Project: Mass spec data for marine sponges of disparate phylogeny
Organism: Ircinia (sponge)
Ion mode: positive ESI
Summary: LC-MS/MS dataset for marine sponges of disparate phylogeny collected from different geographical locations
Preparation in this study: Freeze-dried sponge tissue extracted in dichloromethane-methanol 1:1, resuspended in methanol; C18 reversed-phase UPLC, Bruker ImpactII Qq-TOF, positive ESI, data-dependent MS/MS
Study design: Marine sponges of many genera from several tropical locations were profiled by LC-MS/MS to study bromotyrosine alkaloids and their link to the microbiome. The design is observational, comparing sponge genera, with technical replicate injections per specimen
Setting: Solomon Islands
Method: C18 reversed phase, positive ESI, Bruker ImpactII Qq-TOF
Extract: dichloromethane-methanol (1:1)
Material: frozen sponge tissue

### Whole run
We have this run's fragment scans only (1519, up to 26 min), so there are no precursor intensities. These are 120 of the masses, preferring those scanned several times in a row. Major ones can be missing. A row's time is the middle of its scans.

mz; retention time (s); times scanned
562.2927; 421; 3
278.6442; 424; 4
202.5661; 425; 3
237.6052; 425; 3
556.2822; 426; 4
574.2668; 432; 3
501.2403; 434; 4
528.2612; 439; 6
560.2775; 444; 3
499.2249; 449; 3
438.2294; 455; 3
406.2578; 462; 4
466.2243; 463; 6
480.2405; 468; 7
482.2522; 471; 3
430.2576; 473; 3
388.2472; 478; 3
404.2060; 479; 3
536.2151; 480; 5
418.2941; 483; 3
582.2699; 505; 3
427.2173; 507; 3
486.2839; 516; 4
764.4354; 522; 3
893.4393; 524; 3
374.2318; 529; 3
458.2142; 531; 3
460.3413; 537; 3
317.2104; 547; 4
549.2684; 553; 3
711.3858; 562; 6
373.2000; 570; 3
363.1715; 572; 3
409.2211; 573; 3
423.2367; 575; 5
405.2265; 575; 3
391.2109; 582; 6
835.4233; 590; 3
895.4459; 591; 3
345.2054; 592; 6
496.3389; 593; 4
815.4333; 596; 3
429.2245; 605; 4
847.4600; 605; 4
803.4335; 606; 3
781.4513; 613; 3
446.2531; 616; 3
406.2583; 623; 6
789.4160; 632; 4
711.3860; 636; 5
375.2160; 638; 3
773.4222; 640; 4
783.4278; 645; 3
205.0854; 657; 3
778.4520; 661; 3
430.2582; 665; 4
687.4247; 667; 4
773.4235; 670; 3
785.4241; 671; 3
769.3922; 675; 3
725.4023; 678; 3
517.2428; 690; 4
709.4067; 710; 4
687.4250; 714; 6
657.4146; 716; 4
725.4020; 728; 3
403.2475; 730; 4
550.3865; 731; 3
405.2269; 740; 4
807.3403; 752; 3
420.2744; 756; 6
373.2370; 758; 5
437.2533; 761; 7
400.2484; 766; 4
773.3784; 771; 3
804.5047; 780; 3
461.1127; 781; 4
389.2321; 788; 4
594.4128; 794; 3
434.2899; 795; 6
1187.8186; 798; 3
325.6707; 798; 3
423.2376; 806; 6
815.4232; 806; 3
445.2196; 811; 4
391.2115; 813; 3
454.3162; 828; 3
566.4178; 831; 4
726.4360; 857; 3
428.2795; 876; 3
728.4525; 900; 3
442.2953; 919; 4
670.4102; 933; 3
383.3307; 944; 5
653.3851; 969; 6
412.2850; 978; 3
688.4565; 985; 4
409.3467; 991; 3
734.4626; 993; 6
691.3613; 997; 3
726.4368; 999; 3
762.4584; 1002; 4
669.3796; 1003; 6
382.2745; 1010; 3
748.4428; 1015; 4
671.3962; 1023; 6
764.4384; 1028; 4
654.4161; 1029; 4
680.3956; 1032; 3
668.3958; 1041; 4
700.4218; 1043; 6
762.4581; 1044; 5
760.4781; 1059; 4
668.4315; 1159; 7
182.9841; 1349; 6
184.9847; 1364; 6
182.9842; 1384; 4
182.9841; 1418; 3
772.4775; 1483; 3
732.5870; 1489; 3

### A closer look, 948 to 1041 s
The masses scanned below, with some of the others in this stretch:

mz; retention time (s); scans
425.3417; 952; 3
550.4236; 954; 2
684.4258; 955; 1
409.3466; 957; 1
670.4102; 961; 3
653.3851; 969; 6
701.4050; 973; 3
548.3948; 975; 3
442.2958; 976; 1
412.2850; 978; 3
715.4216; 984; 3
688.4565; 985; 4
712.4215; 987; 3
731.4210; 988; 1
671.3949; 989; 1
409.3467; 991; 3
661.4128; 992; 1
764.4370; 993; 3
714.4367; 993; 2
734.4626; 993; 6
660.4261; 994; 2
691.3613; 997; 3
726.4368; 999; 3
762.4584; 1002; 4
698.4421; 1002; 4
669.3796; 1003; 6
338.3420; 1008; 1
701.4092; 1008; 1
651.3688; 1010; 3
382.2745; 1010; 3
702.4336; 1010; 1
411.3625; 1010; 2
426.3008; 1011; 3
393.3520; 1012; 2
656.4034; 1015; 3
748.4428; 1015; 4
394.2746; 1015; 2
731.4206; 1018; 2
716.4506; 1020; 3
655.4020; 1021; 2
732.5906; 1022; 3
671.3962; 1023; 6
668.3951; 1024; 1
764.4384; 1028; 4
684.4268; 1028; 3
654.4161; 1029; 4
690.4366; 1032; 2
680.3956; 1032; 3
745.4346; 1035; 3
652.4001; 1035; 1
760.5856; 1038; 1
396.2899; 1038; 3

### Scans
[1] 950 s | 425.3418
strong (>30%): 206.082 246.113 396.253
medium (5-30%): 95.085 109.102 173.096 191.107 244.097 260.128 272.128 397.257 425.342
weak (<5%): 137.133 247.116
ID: The ion is C29H45O2+. A better scan would help confirm this. Some main peaks are unassigned, so the spectrum may be mixed.

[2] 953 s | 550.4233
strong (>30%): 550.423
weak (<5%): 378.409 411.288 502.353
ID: Best ion formula, uncertain: C29H61NO6P+. Estimated probability 0.52.
Candidates for C29H60NO6P [M+H]+, with the chance of each: 0.27 CCCCCCCCCCCCCCCCCCOCC1(COP(=O)([O-])OCC[N+](C)(C)C)CCCO1 | 0.73 other
Annotated peaks: 378.409 = C26H52N+ | 411.288 = C20H44O6P+ | 550.423 = C29H61NO6P+ (precursor)

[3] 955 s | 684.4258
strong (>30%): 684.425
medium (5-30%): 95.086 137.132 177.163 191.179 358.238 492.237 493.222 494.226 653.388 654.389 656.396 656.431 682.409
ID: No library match. Formula candidates: C43H58NO6+, score 0.58. The first would be C43H57NO6 as [M+H]+. If C43H58NO6+: fragment formulas: 656.431 C42H58NO5+, 656.396 C41H54NO6+, 653.388 C42H53O6+, 492.237 C29H34NO6+, 358.238 C22H32NO3+, 191.179 C14H23+, 95.086 C7H11+. Precursor loses CO to 656.431, C2H4 to 656.396.

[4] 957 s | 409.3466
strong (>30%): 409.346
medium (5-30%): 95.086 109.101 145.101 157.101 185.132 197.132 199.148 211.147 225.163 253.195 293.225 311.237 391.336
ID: Best ion formula, uncertain: C29H45O+. Estimated probability 0.81.
Annotated peaks: 95.086 = C7H11+ | 109.101 = C8H13+ | 145.101 = C11H13+ | 157.101 = C12H13+ | 185.132 = C14H17+ | 197.132 = C15H17+ | 199.148 = C15H19+ | 211.147 = C16H19+ | 225.163 = C17H21+ | 253.195 = C19H25+ | 293.225 = C22H29+ | 311.237 = C22H31O+ (loss of C7H14) | 391.336 = C29H43+ (loss of H2O) | 409.346 = C29H45O+ (precursor)

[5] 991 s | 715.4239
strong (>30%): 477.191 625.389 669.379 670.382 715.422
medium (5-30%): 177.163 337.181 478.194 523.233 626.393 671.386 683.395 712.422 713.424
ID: Level 4: C43H51FN8O | [M+H]+.
Annotated peaks: 337.181 = C20H22FN4+ | 477.191 = C27H22FN8+ | 523.233 = C29H28FN8O+ | 669.379 = C41H46FN8+ (loss of C2H6O) | 683.395 = C42H48FN8+ (loss of CH4O) | 715.422 = C43H52FN8O+ (precursor)

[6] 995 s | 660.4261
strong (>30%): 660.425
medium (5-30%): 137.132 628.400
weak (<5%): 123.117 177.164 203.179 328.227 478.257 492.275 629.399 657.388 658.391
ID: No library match. No formula scored well. Precursor loses CH4O to 628.400. By mass alone: 123.117 C9H15+.

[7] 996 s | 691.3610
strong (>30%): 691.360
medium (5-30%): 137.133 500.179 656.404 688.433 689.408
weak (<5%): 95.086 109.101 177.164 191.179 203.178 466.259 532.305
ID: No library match. No formula scored well. By mass alone: 109.101 C8H13+, 95.086 C7H11+.

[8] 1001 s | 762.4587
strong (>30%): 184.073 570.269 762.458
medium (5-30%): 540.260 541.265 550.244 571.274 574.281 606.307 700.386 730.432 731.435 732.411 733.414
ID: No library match. No formula scored well. Precursor loses CH4O to 730.432.

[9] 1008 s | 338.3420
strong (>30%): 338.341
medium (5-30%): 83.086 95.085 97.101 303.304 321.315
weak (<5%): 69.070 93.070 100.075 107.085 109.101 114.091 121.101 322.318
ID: Lipid FA 22:1 amide (C22H43NO, [M+H]+); chains and positions are not fixed. Estimated probability 0.95.
Annotated peaks: 69.070 = C5H9+ | 83.086 = C6H11+ | 93.070 = C7H9+ | 95.085 = C7H11+ | 97.101 = C7H13+ | 100.075 = C5H10NO+ | 107.085 = C8H11+ | 109.101 = C8H13+ | 114.091 = C6H12NO+ | 121.101 = C9H13+ | 303.304 = C22H39+ (loss of H2O + NH3) | 321.315 = C22H41O+ (loss of NH3) | 338.341 = C22H44NO+ (precursor)

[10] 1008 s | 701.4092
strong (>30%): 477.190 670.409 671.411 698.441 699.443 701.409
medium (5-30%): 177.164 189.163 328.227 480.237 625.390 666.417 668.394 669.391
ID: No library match. No formula scored well.

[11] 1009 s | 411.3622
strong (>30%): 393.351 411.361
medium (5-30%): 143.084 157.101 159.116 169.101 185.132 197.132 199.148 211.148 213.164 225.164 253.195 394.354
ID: The ion is C29H47O+. Estimated probability 0.99.
Annotated peaks: 143.084 = C11H11+ | 157.101 = C12H13+ | 159.116 = C12H15+ | 169.101 = C13H13+ | 185.132 = C14H17+ | 197.132 = C15H17+ | 199.148 = C15H19+ | 211.148 = C16H19+ | 213.164 = C16H21+ | 225.164 = C17H21+ | 253.195 = C19H25+ | 393.351 = C29H45+ (loss of H2O) | 411.361 = C29H47O+ (precursor)

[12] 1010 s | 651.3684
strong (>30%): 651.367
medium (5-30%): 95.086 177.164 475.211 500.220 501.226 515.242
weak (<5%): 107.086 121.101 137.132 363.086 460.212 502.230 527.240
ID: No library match. No formula scored well. By mass alone: 121.101 C9H13+, 107.086 C8H11+, 95.086 C7H11+.

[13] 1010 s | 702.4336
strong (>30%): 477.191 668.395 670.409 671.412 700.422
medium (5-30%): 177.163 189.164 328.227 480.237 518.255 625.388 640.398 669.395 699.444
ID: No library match. Formula candidates: C36H65NO10P+, score 0.26. Precursor loses CH4O to 670.409.

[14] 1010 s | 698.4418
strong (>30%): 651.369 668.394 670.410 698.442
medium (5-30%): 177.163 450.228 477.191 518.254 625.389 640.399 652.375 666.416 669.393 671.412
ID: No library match. Formula candidates: C37H65NO9P+, score 0.09. Precursor loses C2H4 to 670.410, CH4O to 666.416.

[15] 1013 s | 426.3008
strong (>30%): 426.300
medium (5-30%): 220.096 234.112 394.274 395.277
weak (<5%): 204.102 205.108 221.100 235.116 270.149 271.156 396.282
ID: Best ion formula, uncertain: C27H40NO3+. Estimated probability 0.73.
Annotated peaks: 204.102 = C12H14NO2+ | 220.096 = C12H14NO3+ | 234.112 = C13H16NO3+ | 270.149 = C17H20NO2+ | 394.274 = C26H36NO2+ (loss of CH4O) | 426.300 = C27H40NO3+ (precursor)

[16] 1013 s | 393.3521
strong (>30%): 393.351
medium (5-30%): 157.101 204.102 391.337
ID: Best ion formula, uncertain: C29H45+. A better scan would help confirm this.

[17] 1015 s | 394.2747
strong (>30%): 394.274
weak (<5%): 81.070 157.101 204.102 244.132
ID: The ion is C26H36NO2+. Estimated probability 0.97.
Annotated peaks: 81.070 = C6H9+ | 157.101 = C12H13+ | 204.102 = C12H14NO2+ | 244.132 = C15H18NO2+ | 394.274 = C26H36NO2+ (precursor)

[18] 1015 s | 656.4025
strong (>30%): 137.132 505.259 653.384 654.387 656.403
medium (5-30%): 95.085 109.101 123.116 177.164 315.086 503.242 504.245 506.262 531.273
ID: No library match. No formula scored well. By mass alone: 123.116 C9H15+, 109.101 C8H13+, 95.085 C7H11+.

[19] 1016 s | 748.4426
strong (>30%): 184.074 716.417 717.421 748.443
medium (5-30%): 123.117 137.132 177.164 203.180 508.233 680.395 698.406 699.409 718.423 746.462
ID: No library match. Formula candidates: C44H62NO9+, score 0.10; C37H67NO12P+, score 0.09. Precursor loses CH4O to 716.417. By mass alone: 123.117 C9H15+.

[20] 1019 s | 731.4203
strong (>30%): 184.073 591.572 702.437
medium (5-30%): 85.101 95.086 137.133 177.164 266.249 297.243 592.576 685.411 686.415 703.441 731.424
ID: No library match. No formula scored well. Precursor loses CH2O2 to 685.411. By mass alone: 95.086 C7H11+, 85.101 C6H13+.

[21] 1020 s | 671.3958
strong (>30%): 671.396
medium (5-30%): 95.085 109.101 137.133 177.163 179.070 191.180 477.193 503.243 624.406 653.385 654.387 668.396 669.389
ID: Best ion formula, uncertain: C42H55O7+. Estimated probability 0.60.
Annotated peaks: 95.085 = C7H11+ | 109.101 = C8H13+ | 179.070 = C10H11O3+ | 191.180 = C14H23+ | 477.193 = C28H29O7+ | 503.243 = C31H35O6+ | 653.385 = C42H53O6+ (loss of H2O)

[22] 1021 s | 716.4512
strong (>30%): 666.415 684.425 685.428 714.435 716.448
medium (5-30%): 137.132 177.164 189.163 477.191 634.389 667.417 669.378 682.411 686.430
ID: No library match. No formula scored well. Precursor loses CH4O to 684.425.

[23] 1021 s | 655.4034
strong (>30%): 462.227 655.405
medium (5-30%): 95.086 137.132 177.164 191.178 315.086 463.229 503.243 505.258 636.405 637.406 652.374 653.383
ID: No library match. No formula scored well. By mass alone: 95.086 C7H11+.

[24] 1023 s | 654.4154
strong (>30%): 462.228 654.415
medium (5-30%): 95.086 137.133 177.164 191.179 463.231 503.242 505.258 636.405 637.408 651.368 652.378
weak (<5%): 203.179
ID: Best ion formula, uncertain: C42H56NO5+. Estimated probability 0.86.
Annotated peaks: 95.086 = C7H11+ | 191.179 = C14H23+ | 203.179 = C15H23+ | 462.228 = C28H32NO5+ | 636.405 = C42H54NO4+ (loss of H2O) | 654.415 = C42H56NO5+ (precursor)

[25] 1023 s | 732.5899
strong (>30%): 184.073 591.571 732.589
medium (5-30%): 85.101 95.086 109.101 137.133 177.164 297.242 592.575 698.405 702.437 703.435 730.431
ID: The ion is C41H83NO7P+. Estimated probability 0.94.
Annotated peaks: 85.101 = C6H13+ | 95.086 = C7H11+ | 109.101 = C8H13+ | 184.073 = C5H15NO4P+ | 297.242 = C18H33O3+ | 591.571 = C39H75O3+ | 732.589 = C41H83NO7P+ (precursor)

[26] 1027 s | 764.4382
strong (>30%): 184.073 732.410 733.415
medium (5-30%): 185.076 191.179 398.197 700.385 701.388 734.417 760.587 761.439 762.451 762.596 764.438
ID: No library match. No formula scored well. Precursor loses CH4O to 732.410.

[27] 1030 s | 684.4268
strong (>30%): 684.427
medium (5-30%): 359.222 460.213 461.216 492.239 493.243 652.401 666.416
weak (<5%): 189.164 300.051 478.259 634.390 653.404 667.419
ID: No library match. Formula candidates: C43H58NO6+, score 0.43; C36H63NO9P+, score 0.33. Precursor loses H2O to 666.416, CH4O to 652.401.

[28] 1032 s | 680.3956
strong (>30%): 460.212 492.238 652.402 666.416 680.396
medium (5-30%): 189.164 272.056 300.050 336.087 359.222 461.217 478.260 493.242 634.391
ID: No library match. Formula candidates: C43H54NO6+, score 0.15. Precursor loses CO to 652.402, CH2O2 to 634.391.

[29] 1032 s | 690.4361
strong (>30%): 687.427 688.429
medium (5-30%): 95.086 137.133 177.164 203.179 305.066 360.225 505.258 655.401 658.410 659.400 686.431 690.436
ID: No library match. No formula scored well. Precursor loses H2O + NH3 to 655.401. By mass alone: 95.086 C7H11+.

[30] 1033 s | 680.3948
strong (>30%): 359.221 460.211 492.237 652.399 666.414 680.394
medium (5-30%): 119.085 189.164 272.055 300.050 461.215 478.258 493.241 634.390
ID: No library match. No formula scored well. Precursor loses CO to 652.399, CH2O2 to 634.390. By mass alone: 119.085 C9H11+.

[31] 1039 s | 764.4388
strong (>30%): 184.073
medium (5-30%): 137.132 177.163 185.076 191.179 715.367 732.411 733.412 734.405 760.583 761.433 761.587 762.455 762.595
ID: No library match. No formula scored well. Precursor loses CH4O to 732.411.

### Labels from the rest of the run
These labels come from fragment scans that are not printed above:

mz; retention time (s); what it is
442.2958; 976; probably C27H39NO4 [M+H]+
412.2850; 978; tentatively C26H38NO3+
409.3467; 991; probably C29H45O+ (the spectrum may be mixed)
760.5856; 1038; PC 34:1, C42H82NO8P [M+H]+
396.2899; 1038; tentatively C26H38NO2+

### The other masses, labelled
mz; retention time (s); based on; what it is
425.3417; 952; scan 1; probably C29H45O2+ (the spectrum may be mixed)
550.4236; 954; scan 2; tentatively C29H61NO6P+
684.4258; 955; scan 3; unassigned
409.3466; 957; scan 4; tentatively C29H45O+
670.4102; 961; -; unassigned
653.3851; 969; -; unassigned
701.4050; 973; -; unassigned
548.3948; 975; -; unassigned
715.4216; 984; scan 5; probably C43H51FN8O [M+H]+
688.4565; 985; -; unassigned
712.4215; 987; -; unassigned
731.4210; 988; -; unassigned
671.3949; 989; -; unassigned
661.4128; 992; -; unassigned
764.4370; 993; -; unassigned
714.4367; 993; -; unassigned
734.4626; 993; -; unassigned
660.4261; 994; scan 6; unassigned
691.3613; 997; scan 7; unassigned
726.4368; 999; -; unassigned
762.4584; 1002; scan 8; unassigned
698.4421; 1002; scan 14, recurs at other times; unassigned (perhaps background, or a peak's tail)
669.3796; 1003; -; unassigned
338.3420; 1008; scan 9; FA 22:1 amide, C22H43NO [M+H]+, usually a lab contaminant
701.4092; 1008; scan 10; unassigned
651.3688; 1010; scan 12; unassigned
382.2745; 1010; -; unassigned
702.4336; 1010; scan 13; unassigned
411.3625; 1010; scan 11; C29H47O+
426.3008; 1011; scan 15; tentatively C27H40NO3+
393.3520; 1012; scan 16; tentatively C29H45+
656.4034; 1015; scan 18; unassigned
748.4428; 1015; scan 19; unassigned
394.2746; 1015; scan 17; C26H36NO2+
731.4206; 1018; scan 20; unassigned
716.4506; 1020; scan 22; unassigned
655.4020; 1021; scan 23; unassigned
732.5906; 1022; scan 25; C41H83NO7P+
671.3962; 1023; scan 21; tentatively C42H55O7+
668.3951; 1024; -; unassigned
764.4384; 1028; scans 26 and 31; unassigned
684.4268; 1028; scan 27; unassigned
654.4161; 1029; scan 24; tentatively C42H56NO5+
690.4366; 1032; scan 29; unassigned
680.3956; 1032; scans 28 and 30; unassigned
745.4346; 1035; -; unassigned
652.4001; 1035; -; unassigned